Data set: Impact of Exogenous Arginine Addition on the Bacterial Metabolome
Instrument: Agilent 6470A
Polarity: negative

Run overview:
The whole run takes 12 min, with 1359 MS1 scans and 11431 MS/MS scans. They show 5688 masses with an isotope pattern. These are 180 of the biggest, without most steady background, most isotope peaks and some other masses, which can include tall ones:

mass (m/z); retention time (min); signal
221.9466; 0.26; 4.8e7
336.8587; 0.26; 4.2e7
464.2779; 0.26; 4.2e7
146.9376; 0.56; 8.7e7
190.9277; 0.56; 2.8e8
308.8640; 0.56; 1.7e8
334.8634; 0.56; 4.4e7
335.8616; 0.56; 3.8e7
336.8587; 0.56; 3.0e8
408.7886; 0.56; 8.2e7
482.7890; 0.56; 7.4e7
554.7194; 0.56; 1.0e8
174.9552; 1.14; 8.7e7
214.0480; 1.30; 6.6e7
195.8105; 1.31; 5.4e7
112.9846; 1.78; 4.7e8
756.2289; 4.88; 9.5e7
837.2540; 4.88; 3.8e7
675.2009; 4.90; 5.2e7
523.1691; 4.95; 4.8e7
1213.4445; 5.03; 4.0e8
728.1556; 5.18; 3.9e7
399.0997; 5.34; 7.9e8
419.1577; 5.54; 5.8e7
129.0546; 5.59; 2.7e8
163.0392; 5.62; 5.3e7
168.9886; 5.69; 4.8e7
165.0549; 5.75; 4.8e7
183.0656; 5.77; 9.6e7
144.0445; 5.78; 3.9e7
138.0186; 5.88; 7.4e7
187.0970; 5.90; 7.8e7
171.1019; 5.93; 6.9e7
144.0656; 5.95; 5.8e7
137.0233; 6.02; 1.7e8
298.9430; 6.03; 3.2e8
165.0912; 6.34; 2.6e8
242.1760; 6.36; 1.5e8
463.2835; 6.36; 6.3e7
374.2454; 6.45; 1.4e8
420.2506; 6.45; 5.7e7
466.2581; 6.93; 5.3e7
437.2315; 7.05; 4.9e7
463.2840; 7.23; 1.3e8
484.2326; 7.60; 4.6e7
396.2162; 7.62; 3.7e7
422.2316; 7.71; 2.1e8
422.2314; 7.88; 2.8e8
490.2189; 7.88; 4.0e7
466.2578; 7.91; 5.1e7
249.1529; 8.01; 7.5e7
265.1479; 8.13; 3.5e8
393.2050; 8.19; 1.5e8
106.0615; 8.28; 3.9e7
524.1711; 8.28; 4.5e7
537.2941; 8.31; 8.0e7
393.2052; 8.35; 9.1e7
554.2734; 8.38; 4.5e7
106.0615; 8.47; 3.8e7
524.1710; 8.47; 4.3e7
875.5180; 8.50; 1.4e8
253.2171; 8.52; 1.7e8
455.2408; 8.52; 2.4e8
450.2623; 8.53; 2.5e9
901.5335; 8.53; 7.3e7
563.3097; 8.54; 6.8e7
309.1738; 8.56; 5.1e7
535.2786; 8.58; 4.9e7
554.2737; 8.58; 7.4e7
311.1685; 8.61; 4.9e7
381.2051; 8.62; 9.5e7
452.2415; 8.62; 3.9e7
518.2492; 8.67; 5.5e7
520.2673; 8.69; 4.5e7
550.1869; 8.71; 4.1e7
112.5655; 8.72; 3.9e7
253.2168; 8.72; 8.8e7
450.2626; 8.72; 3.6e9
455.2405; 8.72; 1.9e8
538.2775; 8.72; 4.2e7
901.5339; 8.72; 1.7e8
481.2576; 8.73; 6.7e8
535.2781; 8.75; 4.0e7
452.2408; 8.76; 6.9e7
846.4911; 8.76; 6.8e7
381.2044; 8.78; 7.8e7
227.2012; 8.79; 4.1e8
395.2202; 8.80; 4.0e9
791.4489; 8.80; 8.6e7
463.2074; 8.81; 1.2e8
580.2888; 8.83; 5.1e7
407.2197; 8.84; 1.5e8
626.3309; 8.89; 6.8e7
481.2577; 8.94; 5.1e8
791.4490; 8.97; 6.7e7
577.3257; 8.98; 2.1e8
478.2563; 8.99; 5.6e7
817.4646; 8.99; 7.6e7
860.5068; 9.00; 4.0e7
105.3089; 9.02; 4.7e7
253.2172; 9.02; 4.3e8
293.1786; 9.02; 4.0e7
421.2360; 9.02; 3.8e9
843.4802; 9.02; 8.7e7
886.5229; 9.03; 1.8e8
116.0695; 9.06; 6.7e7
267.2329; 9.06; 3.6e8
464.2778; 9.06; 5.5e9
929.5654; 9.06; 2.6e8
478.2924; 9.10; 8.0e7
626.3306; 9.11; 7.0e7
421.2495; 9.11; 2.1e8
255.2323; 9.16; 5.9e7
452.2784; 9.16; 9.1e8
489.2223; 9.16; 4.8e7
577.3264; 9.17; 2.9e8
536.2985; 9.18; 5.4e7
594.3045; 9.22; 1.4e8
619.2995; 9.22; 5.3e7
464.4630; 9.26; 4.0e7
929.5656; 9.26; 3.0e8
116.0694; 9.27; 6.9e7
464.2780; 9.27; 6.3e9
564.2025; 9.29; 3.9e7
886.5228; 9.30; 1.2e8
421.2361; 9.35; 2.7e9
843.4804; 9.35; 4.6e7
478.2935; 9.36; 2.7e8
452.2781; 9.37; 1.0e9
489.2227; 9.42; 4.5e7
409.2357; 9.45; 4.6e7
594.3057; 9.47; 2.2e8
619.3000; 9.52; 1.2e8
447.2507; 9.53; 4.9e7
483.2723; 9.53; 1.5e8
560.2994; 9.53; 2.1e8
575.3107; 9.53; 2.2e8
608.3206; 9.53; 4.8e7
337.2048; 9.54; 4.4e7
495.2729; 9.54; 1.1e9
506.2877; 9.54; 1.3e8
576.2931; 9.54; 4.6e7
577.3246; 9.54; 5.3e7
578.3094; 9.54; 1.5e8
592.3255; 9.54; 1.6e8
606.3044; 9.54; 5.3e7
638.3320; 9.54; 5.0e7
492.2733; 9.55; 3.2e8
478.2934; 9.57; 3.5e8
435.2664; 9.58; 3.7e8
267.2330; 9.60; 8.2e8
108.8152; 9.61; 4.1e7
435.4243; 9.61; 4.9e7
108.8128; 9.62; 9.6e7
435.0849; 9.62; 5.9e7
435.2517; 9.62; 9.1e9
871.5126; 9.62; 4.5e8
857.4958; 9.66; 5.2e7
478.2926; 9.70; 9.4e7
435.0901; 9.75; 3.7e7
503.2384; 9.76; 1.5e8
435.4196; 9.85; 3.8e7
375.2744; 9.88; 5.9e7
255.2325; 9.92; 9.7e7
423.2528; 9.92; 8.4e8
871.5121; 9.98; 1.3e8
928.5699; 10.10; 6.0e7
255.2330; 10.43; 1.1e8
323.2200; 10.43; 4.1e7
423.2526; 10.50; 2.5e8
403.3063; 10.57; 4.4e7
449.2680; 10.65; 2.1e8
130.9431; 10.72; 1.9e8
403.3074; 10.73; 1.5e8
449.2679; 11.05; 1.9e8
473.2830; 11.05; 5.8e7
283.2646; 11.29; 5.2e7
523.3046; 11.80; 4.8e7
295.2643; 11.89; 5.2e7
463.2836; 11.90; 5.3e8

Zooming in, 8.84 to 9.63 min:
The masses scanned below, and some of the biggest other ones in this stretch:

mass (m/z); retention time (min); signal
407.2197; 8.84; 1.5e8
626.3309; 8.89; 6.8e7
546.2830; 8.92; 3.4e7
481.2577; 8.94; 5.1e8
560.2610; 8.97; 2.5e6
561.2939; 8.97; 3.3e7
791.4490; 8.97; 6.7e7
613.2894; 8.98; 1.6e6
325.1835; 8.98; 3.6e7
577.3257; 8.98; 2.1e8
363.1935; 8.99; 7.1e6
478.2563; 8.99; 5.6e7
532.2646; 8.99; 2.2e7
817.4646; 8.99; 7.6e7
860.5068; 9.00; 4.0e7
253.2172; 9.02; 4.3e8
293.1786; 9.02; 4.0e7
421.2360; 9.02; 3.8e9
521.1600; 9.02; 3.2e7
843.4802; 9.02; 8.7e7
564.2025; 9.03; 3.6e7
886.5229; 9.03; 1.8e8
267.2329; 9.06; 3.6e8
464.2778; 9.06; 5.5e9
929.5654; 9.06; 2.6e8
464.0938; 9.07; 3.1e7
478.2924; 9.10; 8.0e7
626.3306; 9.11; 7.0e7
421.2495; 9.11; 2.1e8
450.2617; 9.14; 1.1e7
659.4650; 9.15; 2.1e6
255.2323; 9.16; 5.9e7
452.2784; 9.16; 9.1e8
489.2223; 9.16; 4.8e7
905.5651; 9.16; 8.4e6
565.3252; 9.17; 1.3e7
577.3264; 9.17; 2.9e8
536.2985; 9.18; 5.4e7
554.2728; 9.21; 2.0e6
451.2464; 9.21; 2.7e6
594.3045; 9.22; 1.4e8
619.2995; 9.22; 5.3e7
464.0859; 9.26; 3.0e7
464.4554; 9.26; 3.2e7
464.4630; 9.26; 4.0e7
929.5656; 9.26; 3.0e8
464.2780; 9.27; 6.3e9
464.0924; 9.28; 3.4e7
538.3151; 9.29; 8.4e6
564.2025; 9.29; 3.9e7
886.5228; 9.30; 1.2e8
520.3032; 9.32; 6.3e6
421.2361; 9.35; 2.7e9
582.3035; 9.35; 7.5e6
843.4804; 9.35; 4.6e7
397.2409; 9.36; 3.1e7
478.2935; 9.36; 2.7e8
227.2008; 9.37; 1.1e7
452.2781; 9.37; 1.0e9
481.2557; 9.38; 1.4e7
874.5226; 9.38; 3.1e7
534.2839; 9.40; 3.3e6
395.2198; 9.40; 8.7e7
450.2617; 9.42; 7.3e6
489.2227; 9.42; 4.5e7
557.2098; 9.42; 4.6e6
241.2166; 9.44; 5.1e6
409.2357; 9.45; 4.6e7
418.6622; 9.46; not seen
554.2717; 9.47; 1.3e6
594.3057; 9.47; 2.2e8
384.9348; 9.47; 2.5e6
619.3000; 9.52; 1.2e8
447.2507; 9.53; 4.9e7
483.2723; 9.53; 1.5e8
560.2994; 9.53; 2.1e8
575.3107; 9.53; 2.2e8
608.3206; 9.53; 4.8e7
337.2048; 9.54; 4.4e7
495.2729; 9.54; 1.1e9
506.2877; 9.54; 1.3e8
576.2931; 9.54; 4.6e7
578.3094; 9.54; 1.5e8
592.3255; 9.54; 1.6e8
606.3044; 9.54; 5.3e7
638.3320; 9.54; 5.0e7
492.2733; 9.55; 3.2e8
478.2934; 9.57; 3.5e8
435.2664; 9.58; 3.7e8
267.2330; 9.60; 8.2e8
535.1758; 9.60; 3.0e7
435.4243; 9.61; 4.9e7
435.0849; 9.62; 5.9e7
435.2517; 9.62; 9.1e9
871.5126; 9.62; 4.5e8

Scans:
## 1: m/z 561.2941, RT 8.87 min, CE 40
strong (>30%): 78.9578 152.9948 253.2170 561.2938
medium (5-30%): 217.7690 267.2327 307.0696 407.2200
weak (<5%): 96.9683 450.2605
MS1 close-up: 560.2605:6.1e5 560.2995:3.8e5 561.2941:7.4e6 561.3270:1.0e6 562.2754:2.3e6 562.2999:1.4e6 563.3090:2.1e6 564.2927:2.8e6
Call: C26H46N2O9P-; most likely C26H47N2O9P as [M-H]-. No structure assigned. Confidence 0.74.
Assigned peaks: 78.9578: O3P-; 96.9683: H2O4P-; 152.9948: C3H6O5P-; 253.2170: C16H29O2-; 267.2327: C17H31O2-; 561.2938: C26H46N2O9P- precursor

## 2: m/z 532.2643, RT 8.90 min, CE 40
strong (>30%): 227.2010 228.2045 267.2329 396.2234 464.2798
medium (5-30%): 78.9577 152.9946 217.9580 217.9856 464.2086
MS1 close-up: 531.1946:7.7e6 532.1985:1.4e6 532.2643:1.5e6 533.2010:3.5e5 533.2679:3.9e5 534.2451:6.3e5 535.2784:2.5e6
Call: Tentative composition C25H43NO9P-. Another ion of the same compound would help confirm this. Confidence 0.73.
Assigned peaks: 78.9577: O3P-; 152.9946: C3H6O5P-; 217.9856: C6H5NO6P-; 227.2010: C14H27O2-; 267.2329: C17H31O2-

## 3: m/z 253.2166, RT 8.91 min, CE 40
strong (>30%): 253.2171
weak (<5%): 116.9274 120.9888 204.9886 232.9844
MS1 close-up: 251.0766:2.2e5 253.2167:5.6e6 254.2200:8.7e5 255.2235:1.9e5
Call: Tentative composition C16H29O2-. May be an in-source fragment.

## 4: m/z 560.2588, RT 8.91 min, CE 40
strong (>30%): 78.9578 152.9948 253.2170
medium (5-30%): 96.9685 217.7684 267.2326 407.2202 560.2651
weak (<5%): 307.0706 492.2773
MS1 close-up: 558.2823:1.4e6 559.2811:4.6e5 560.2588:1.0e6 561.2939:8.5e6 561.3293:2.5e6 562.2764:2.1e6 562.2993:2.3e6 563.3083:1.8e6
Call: Tentative composition C26H43NO10P-. Another ion of the same compound would help confirm this. Confidence 0.61.
Assigned peaks: 78.9578: O3P-; 96.9685: H2O4P-; 152.9948: C3H6O5P-; 253.2170: C16H29O2-; 267.2326: C17H31O2-; 560.2651: C26H43NO10P- precursor

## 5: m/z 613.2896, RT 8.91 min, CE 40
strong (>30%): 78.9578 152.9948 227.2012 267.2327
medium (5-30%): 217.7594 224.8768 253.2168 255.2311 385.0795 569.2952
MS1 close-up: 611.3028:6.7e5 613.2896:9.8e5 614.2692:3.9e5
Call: Neutral losses: CO2 to 569.2952. Tentative formulas, best first: C27H51O11P2-, score 0.25.

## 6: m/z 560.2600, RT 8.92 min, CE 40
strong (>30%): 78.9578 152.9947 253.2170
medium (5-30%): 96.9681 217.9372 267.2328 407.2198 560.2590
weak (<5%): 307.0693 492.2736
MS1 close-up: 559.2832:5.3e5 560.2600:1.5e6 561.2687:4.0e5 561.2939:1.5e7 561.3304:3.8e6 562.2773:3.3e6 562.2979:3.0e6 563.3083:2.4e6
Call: Tentative composition C26H43NO10P-. Another ion of the same compound would help confirm this. Confidence 0.57.
Assigned peaks: 78.9578: O3P-; 96.9681: H2O4P-; 152.9947: C3H6O5P-; 253.2170: C16H29O2-; 267.2328: C17H31O2-; 560.2590: C26H43NO10P- precursor

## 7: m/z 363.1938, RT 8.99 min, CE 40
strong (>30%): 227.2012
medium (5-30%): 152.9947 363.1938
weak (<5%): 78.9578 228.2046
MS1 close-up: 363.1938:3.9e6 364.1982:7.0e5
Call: Tentative composition C17H32O6P-. Another ion of the same compound would help confirm this. Confidence 0.85.
Assigned peaks: 152.9947: C3H6O5P-; 227.2012: C14H27O2-; 363.1938: C17H32O6P- precursor

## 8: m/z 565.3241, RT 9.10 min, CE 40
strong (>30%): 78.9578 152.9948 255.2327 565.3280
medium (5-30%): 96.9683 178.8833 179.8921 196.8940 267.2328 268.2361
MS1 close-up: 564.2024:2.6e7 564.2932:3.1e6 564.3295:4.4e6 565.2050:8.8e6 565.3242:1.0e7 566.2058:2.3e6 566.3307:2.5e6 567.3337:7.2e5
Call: Tentative formulas, best first: C22H54N4O6PS2-, score 0.12.

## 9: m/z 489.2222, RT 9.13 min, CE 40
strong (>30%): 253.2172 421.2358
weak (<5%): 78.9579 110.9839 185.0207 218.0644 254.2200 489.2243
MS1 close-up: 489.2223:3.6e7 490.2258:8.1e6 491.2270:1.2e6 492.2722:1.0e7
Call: C21H39NaO9P-; most likely C20H39O7P as [M-H+HCOONa]-. No structure assigned. Another ion of the same compound would help confirm this. Confidence 0.90.
Assigned peaks: 253.2172: C16H29O2-; 421.2358: C20H38O7P- (loss of CHNaO2); 489.2243: C21H39NaO9P- precursor

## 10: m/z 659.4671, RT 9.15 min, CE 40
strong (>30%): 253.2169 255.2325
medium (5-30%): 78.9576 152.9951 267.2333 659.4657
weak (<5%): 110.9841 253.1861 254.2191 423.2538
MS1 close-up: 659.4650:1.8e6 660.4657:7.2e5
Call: PA 16:0_17:1, C36H69O8P, [M-H]-; phosphatidic acid by its class-specific fragments.
Assigned peaks: 78.9576: O3P-; 110.9841: CH4O4P-; 152.9951: C3H6O5P-; 253.2169: C16H29O2-; 255.2325: C16H31O2-; 659.4657: C36H68O8P- precursor

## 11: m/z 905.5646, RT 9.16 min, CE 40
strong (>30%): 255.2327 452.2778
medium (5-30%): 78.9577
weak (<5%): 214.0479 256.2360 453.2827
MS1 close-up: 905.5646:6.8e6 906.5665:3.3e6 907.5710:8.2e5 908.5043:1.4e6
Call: The ion is C42H87N2O14P2-. Confidence 0.95.
Assigned peaks: 78.9577: O3P-; 255.2327: C16H31O2-

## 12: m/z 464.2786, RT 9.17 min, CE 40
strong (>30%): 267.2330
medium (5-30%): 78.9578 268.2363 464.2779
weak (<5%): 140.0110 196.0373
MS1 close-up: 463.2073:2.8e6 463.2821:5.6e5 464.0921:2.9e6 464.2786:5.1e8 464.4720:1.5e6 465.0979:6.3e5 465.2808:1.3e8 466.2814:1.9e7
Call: LPE 17:1, C22H44NO7P, [M-H]-; lysophosphatidylethanolamine by its class-specific fragments. The chain is known only by its carbons and double bonds.
Assigned peaks: 78.9578: O3P-; 464.2779: C22H43NO7P- precursor

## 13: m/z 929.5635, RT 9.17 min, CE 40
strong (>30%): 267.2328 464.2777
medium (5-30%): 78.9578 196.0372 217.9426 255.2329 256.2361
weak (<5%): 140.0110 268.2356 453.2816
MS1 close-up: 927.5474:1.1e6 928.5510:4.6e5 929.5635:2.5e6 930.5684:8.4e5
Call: Appears at about the same time as scan 12, and together they fit one molecule, C22H44NO7P, as [M-H]- there and [2M-H]- here. The ion is then C44H87N2O14P2-.
Assigned peaks: 78.9578: O3P-; 140.0110: C2H7NO4P-; 196.0372: C5H11NO5P-; 255.2329: C16H31O2-; 267.2328: C17H31O2-

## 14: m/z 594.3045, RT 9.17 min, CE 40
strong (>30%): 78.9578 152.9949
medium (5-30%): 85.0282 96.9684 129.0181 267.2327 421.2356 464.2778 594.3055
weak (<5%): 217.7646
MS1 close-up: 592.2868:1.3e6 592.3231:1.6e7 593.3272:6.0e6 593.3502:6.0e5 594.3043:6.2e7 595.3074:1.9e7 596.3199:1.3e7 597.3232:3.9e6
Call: C27H49NO11P-; most likely C27H50NO11P as [M-H]-. No structure assigned. Confidence 0.96.
Assigned peaks: 78.9578: O3P-; 85.0282: C4H5O2-; 96.9684: H2O4P-; 129.0181: C5H5O4-; 152.9949: C3H6O5P-; 267.2327: C17H31O2-; 421.2356: C20H38O7P-; 464.2778: C22H43NO7P-; 594.3055: C27H49NO11P- precursor

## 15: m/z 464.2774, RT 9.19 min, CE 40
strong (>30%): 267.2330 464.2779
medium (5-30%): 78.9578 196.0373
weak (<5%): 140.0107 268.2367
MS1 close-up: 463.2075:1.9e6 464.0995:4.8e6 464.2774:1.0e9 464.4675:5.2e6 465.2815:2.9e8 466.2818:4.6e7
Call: Fragments are those of a lysophosphatidylethanolamine. Mass fits LPE 17:1, C22H44NO7P, as [M-H]-.
Assigned peaks: 78.9578: O3P-; 140.0107: C2H7NO4P-; 196.0373: C5H11NO5P-; 464.2779: C22H43NO7P- precursor

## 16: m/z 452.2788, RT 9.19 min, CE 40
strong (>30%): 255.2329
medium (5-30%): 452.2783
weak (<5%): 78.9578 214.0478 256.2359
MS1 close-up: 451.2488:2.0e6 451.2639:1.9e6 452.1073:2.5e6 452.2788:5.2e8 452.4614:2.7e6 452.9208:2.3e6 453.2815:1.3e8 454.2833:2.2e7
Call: Lipid: LPE 16:0 (C21H44NO7P, [M-H]-).
Assigned peaks: 255.2329: C16H31O2-; 452.2783: C21H43NO7P- precursor

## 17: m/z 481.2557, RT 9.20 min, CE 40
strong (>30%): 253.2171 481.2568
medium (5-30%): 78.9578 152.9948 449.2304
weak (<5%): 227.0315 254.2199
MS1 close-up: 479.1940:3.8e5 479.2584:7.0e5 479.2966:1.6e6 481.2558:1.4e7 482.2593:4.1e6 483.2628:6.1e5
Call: LPG 16:1, C22H43O9P, [M-H]-; lysophosphatidylglycerol by its class-specific fragments.
Assigned peaks: 78.9578: O3P-; 152.9948: C3H6O5P-; 253.2171: C16H29O2-; 449.2304: C21H38O8P- (loss of CH4O); 481.2568: C22H42O9P- precursor

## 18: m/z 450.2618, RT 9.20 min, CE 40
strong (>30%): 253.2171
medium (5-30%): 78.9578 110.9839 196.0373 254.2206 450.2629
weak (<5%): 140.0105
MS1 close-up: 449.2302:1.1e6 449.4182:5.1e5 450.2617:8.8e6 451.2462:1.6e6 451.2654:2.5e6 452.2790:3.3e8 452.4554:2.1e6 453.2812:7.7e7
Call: [M-H]- of LPE 16:1, C21H42NO7P (rule-based lipid annotation).
Assigned peaks: 78.9578: O3P-; 110.9839: CH4O4P-; 196.0373: C5H11NO5P-; 253.2171: C16H29O2-; 450.2629: C21H41NO7P- precursor

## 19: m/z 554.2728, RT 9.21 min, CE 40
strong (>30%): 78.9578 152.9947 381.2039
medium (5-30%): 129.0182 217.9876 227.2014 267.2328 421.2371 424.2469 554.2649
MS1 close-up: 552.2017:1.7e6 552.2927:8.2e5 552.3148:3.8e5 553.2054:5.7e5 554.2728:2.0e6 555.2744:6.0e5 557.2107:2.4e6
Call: C24H45NO11P-; most likely C24H46NO11P as [M-H]-. No structure assigned. Confidence 0.98.
Assigned peaks: 78.9578: O3P-; 129.0182: C5H5O4-; 152.9947: C3H6O5P-; 227.2014: C14H27O2-; 267.2328: C17H31O2-; 381.2039: C17H34O7P-; 424.2469: C19H39NO7P-; 554.2649: C24H45NO11P- precursor

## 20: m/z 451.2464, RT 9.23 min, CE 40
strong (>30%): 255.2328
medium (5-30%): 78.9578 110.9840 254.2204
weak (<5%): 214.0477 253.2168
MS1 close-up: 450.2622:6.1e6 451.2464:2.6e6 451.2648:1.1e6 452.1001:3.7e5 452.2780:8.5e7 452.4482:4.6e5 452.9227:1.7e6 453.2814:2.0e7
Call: C21H40O8P-; most likely C21H41O8P as [M-H]-. No structure assigned. Confidence 0.77.
Assigned peaks: 78.9578: O3P-; 110.9840: CH4O4P-; 255.2328: C16H31O2-

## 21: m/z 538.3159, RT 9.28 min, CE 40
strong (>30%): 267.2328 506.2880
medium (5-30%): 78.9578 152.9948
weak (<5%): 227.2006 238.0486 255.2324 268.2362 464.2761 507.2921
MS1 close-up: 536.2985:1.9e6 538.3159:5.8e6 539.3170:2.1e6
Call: The ion is C25H49NO9P-. Confidence 0.96. Class: Glycerophospholipids. Another ion of the same compound would help confirm this.
Assigned peaks: 78.9578: O3P-; 152.9948: C3H6O5P-; 267.2328: C17H31O2-; 506.2880: C24H45NO8P- (loss of CH4O)

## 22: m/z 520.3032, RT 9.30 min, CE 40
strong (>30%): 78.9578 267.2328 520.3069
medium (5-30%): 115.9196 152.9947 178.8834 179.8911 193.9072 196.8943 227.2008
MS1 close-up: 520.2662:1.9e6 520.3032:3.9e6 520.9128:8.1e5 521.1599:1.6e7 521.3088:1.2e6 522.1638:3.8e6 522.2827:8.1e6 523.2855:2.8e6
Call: C25H47NO8P-; most likely C25H48NO8P as [M-H]-. No structure assigned. Confidence 0.97.
Ranked candidates for C25H48NO8P [M-H]-: CCCCCCCC=CCCCCCCCC(=O)OCC(O)COP(=O)(O)OCCNC(=O)CC, p=18%; something else, p=82%
Assigned peaks: 78.9578: O3P-; 152.9947: C3H6O5P-; 227.2008: C14H27O2-; 267.2328: C17H31O2-; 520.3069: C25H47NO8P- precursor

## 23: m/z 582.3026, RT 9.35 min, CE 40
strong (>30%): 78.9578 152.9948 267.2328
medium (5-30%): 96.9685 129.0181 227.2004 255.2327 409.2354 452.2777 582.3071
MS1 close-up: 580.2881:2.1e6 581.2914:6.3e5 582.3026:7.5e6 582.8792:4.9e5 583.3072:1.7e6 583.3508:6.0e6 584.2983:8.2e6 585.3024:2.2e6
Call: The ion is C26H49NO11P-. Confidence 0.93. Class: Glycerophospholipids.
Assigned peaks: 78.9578: O3P-; 96.9685: H2O4P-; 129.0181: C5H5O4-; 152.9948: C3H6O5P-; 227.2004: C14H27O2-; 255.2327: C16H31O2-; 267.2328: C17H31O2-; 409.2354: C19H38O7P-; 452.2777: C21H43NO7P-; 582.3071: C26H49NO11P- precursor

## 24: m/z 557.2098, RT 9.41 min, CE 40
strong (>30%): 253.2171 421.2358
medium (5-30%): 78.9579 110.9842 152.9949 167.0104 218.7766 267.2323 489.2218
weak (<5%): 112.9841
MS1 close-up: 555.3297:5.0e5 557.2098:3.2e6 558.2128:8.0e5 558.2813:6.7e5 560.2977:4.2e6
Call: Tentative formulas, best first: C21H38N2O13P-, score 0.08.

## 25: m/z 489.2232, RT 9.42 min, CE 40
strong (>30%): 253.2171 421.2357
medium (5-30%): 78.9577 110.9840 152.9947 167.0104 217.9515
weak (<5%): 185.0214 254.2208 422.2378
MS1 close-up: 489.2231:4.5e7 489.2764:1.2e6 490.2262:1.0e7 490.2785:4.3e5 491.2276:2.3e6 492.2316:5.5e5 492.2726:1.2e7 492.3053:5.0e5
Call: C21H39NaO9P-; most likely C20H39O7P as [M-H+HCOONa]-. No structure assigned. Another ion of the same compound would help confirm this. Confidence 0.88.
Assigned peaks: 78.9577: O3P-; 253.2171: C16H29O2-; 421.2357: C20H38O7P- (loss of CHNaO2)

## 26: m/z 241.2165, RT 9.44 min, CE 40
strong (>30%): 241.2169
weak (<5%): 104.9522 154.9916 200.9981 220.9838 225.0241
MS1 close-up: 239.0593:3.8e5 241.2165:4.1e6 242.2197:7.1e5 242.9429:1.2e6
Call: Tentative composition C15H29O2-. A better scan would help confirm this.

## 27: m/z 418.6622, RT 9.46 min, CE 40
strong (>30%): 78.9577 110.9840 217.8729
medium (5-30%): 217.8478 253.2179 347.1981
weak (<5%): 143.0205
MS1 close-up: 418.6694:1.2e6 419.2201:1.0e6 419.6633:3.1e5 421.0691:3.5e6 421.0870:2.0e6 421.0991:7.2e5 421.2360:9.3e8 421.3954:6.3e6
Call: Reads as inorganic or metal-containing ion. Confidence 0.65.

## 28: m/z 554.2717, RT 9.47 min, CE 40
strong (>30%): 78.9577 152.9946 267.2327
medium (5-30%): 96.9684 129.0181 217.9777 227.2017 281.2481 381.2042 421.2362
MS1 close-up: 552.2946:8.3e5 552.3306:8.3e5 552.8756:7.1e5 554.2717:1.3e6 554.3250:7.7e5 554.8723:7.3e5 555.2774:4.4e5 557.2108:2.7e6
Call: C24H45NO11P-; most likely C24H46NO11P as [M-H]-. No structure assigned. Confidence 0.95. Class: Glycerophospholipids.
Assigned peaks: 78.9577: O3P-; 96.9684: H2O4P-; 129.0181: C5H5O4-; 152.9946: C3H6O5P-; 267.2327: C17H31O2-; 281.2481: C18H33O2-; 381.2042: C17H34O7P-; 421.2362: C23H36NO4P-•

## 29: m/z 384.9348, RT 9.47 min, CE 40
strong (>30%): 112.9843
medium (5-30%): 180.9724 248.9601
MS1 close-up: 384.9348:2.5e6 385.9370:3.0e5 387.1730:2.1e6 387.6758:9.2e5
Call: Reads as salt cluster ion (C6O6F9Na2-). Confidence 0.96.

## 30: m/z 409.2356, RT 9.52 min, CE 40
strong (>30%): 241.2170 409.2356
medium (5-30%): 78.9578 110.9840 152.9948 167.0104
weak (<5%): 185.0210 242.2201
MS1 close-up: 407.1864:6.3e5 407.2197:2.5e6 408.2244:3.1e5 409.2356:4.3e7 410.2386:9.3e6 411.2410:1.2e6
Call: C19H38O7P-; most likely C19H39O7P as [M-H]-. No structure assigned. Confidence 0.81.
Ranked candidates for C19H39O7P [M-H]-: CCCCCCCCCCCCCCC(=O)OCC(O)COP(=O)(O)OC (in silico), p=12%; CCC(C)CCCCCCCCCCC(=O)OCC(O)COP(=O)(O)OC (in silico), p=5%; something else, p=83%
Assigned peaks: 78.9578: O3P-; 110.9840: CH4O4P-; 152.9948: C3H6O5P-; 167.0104: C4H8O5P-; 241.2170: C15H29O2-; 409.2356: C19H38O7P- precursor

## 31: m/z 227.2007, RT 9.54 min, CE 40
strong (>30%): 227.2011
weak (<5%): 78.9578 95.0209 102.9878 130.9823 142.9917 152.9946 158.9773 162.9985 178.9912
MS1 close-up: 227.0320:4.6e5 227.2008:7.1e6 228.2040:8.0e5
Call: The ion is C14H27O2-. May be an in-source fragment.

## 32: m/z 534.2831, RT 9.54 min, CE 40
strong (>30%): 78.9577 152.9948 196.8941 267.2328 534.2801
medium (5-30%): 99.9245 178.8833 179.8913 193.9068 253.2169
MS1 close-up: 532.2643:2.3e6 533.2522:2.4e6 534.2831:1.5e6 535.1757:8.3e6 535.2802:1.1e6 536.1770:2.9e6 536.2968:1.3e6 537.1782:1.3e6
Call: A weak lead: LPS 19:2, C25H46NO9P, [M-H]-. Confidence 0.57.
Assigned peaks: 78.9577: O3P-; 152.9948: C3H6O5P-; 253.2169: C16H29O2-; 267.2328: C17H31O2-; 534.2801: C25H45NO9P- precursor

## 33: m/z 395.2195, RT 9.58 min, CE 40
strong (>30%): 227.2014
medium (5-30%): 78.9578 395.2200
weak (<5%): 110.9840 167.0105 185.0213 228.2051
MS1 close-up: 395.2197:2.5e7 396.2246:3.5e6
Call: C18H36O7P-; most likely C18H37O7P as [M-H]-. No structure assigned. Confidence 0.98. Class: Glycerophospholipids.
Ranked candidates for C18H37O7P [M-H]-: CCCCCCCCCCCCCC(=O)OCC(O)COP(=O)(O)OC (in silico), p=14%; (2-methoxy-3-phosphonooxypropyl) tetradecanoate, CCCCCCCCCCCCCC(=O)OCC(COP(=O)(O)O)OC, p=5%; CCCCCCCCCCCCCC(=O)OC(CO)COP(=O)(O)OC (in silico), p=4%; something else, p=77%
Assigned peaks: 78.9578: O3P-; 110.9840: CH4O4P-; 167.0105: C4H8O5P-; 227.2014: C14H27O2-; 395.2200: C18H36O7P- precursor

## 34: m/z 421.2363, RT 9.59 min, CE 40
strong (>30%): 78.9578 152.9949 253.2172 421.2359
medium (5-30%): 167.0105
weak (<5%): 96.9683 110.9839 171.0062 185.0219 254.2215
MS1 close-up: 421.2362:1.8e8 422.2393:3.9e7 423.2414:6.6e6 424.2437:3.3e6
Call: C20H38O7P-; most likely C20H39O7P as [M-H]-. No structure assigned. Confidence 0.95.
Ranked candidates for C20H39O7P [M-H]-: CCCCCCC=CCCCCCCCC(=O)OCC(O)COP(=O)(O)OC (in silico), p=17%; CCCCCCC=CCCCCCCCC(=O)OC(CO)COP(=O)(O)OC (in silico), p=4%; something else, p=79%
Assigned peaks: 78.9578: O3P-; 96.9683: H2O4P-; 110.9839: CH4O4P-; 152.9949: C3H6O5P-; 167.0105: C4H8O5P-; 253.2172: C16H29O2-; 421.2359: C20H38O7P- precursor

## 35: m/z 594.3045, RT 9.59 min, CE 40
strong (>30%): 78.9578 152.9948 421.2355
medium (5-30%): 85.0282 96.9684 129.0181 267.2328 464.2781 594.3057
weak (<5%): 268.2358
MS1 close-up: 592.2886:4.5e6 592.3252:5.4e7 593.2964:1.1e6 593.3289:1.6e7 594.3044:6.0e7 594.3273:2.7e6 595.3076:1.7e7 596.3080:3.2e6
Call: C27H49NO11P-; most likely C27H50NO11P as [M-H]-. No structure assigned. Confidence 0.96.
Assigned peaks: 78.9578: O3P-; 85.0282: C4H5O2-; 96.9684: H2O4P-; 129.0181: C5H5O4-; 152.9948: C3H6O5P-; 267.2328: C17H31O2-; 421.2355: C20H38O7P-; 464.2781: C22H43NO7P-; 594.3057: C27H49NO11P- precursor

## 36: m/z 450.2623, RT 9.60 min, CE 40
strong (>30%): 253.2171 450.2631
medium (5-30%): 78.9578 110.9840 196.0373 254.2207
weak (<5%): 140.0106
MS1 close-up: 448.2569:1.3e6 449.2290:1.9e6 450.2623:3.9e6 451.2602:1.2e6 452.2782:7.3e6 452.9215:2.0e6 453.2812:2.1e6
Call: [M-H]- of LPE 16:1, C21H42NO7P (rule-based lipid annotation).
Assigned peaks: 78.9578: O3P-; 110.9840: CH4O4P-; 140.0106: C2H7NO4P-; 196.0373: C5H11NO5P-; 253.2171: C16H29O2-; 450.2631: C21H41NO7P- precursor

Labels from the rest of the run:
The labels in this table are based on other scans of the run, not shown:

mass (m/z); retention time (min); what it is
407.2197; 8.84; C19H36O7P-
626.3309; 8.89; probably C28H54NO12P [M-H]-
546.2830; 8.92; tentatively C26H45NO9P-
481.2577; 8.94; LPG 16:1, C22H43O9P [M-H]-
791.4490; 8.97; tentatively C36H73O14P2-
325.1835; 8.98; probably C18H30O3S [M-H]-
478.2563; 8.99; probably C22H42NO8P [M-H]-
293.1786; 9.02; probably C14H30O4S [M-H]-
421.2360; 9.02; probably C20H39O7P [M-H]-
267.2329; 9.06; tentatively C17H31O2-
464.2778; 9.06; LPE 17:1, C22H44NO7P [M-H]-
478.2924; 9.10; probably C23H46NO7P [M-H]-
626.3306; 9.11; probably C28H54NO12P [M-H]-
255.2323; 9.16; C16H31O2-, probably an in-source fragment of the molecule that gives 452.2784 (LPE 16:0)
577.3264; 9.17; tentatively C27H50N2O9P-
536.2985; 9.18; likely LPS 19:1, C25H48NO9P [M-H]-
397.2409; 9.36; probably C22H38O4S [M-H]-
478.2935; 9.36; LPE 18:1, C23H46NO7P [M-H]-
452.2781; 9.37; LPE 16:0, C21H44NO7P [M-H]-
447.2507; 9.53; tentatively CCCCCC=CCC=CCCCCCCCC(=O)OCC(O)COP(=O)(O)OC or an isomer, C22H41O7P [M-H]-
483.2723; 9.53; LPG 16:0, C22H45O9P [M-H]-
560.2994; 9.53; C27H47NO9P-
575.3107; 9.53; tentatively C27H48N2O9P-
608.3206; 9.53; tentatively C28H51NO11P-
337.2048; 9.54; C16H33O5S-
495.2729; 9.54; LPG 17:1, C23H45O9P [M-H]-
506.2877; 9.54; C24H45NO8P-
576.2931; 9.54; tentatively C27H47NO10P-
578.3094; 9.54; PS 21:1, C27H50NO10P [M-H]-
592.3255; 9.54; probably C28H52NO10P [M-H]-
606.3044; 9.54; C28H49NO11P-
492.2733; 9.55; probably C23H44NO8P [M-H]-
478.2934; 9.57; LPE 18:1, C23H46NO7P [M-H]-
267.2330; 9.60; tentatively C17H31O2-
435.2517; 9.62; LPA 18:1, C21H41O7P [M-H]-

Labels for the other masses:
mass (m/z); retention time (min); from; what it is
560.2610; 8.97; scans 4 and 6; tentatively C26H43NO10P-
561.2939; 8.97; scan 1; probably C26H47N2O9P [M-H]-
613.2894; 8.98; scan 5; no label
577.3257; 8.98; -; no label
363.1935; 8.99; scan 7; tentatively C17H32O6P-
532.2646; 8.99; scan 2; tentatively C25H43NO9P-
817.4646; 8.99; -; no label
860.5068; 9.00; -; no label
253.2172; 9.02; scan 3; tentatively C16H29O2-
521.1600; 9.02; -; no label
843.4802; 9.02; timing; probably [2M-H]- of the molecule that gives 421.2360 (C20H39O7P)
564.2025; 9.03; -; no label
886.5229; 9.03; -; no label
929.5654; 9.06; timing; probably [2M-H]- of the molecule that gives 464.2778 (LPE 17:1)
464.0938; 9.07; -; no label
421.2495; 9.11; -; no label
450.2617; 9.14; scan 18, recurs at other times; LPE 16:1, C21H42NO7P [M-H]- (perhaps background, or a peak's tail)
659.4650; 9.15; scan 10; PA 16:0_17:1, C36H69O8P [M-H]-
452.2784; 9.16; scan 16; LPE 16:0, C21H44NO7P [M-H]-
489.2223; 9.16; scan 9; probably C20H39O7P [M-H+HCOONa]-
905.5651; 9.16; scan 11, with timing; probably [2M-H]- of the molecule that gives 452.2784 (LPE 16:0)
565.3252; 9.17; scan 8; no label
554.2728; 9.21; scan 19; probably C24H46NO11P [M-H]-
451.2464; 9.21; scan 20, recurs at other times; probably C21H41O8P [M-H]- (perhaps background, or a peak's tail)
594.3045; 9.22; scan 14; probably C27H50NO11P [M-H]-
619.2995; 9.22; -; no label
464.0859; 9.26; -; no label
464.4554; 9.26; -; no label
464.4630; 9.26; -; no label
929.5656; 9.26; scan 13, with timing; probably [2M-H]- of the molecule that gives 464.2780 (LPE 17:1)
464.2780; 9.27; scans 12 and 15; LPE 17:1, C22H44NO7P [M-H]-
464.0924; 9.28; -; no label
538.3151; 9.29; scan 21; probably C25H49NO9P-
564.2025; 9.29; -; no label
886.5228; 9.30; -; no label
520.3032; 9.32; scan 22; probably C25H48NO8P [M-H]-
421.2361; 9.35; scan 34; probably C20H39O7P [M-H]-
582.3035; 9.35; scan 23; C26H49NO11P-
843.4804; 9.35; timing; probably [2M-H]- of the molecule that gives 421.2361 (C20H39O7P)
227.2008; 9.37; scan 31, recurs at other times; probably C14H27O2- (perhaps background, or a peak's tail)
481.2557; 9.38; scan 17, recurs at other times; LPG 16:1, C22H43O9P [M-H]- (perhaps background, or a peak's tail)
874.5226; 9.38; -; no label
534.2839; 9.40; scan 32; tentatively LPS 19:2, C25H46NO9P [M-H]-
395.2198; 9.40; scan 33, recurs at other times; probably C18H37O7P [M-H]- (perhaps background, or a peak's tail)
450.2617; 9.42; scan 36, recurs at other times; LPE 16:1, C21H42NO7P [M-H]- (perhaps background, or a peak's tail)
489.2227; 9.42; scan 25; probably C20H39O7P [M-H+HCOONa]-
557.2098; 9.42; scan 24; no label
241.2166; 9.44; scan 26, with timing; C15H29O2-, probably an in-source fragment of the molecule that gives 409.2357 (C19H39O7P)
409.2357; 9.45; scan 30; probably C19H39O7P [M-H]-
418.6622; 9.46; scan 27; probably an inorganic or metal-containing ion (not in the survey scan, so doubtful)
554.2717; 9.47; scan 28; probably C24H46NO11P [M-H]-
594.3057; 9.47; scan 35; probably C27H50NO11P [M-H]-
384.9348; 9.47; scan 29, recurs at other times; probably a salt cluster ion (perhaps background, or a peak's tail)
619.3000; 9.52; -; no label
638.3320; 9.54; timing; probably [M+HCOO]- of the molecule that gives 592.3255 (C28H52NO10P)
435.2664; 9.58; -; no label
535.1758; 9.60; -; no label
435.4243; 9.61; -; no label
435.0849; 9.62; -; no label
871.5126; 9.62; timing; probably [2M-H]- of the molecule that gives 435.2517 (LPA 18:1)

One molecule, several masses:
- At 9.02 min, 2 masses probably come from one molecule, C20H39O7P: 421.2360 [M-H]- and 843.4802 [2M-H]-.
- At 9.06 min, 2 masses probably come from one molecule, LPE 17:1 (C22H44NO7P): 464.2778 [M-H]- and 929.5654 [2M-H]-.
- At 9.16 min, 3 masses probably come from one molecule, LPE 16:0 (C21H44NO7P): 452.2784 [M-H]-, 905.5651 [2M-H]- and 255.2323 fragment.
- At 9.27 min, 2 masses probably come from one molecule, LPE 17:1 (C22H44NO7P): 464.2780 [M-H]- and 929.5656 [2M-H]-.
- At 9.35 min, 2 masses probably come from one molecule, C20H39O7P: 421.2361 [M-H]- and 843.4804 [2M-H]-.
- At 9.45 min, 2 masses probably come from one molecule, C19H39O7P: 409.2357 [M-H]- and 241.2166 fragment.
- At 9.54 min, 2 masses probably come from one molecule, C28H52NO10P: 592.3255 [M-H]- and 638.3320 [M+HCOO]-.
- At 9.62 min, 2 masses probably come from one molecule, LPA 18:1 (C21H41O7P): 435.2517 [M-H]- and 871.5126 [2M-H]-.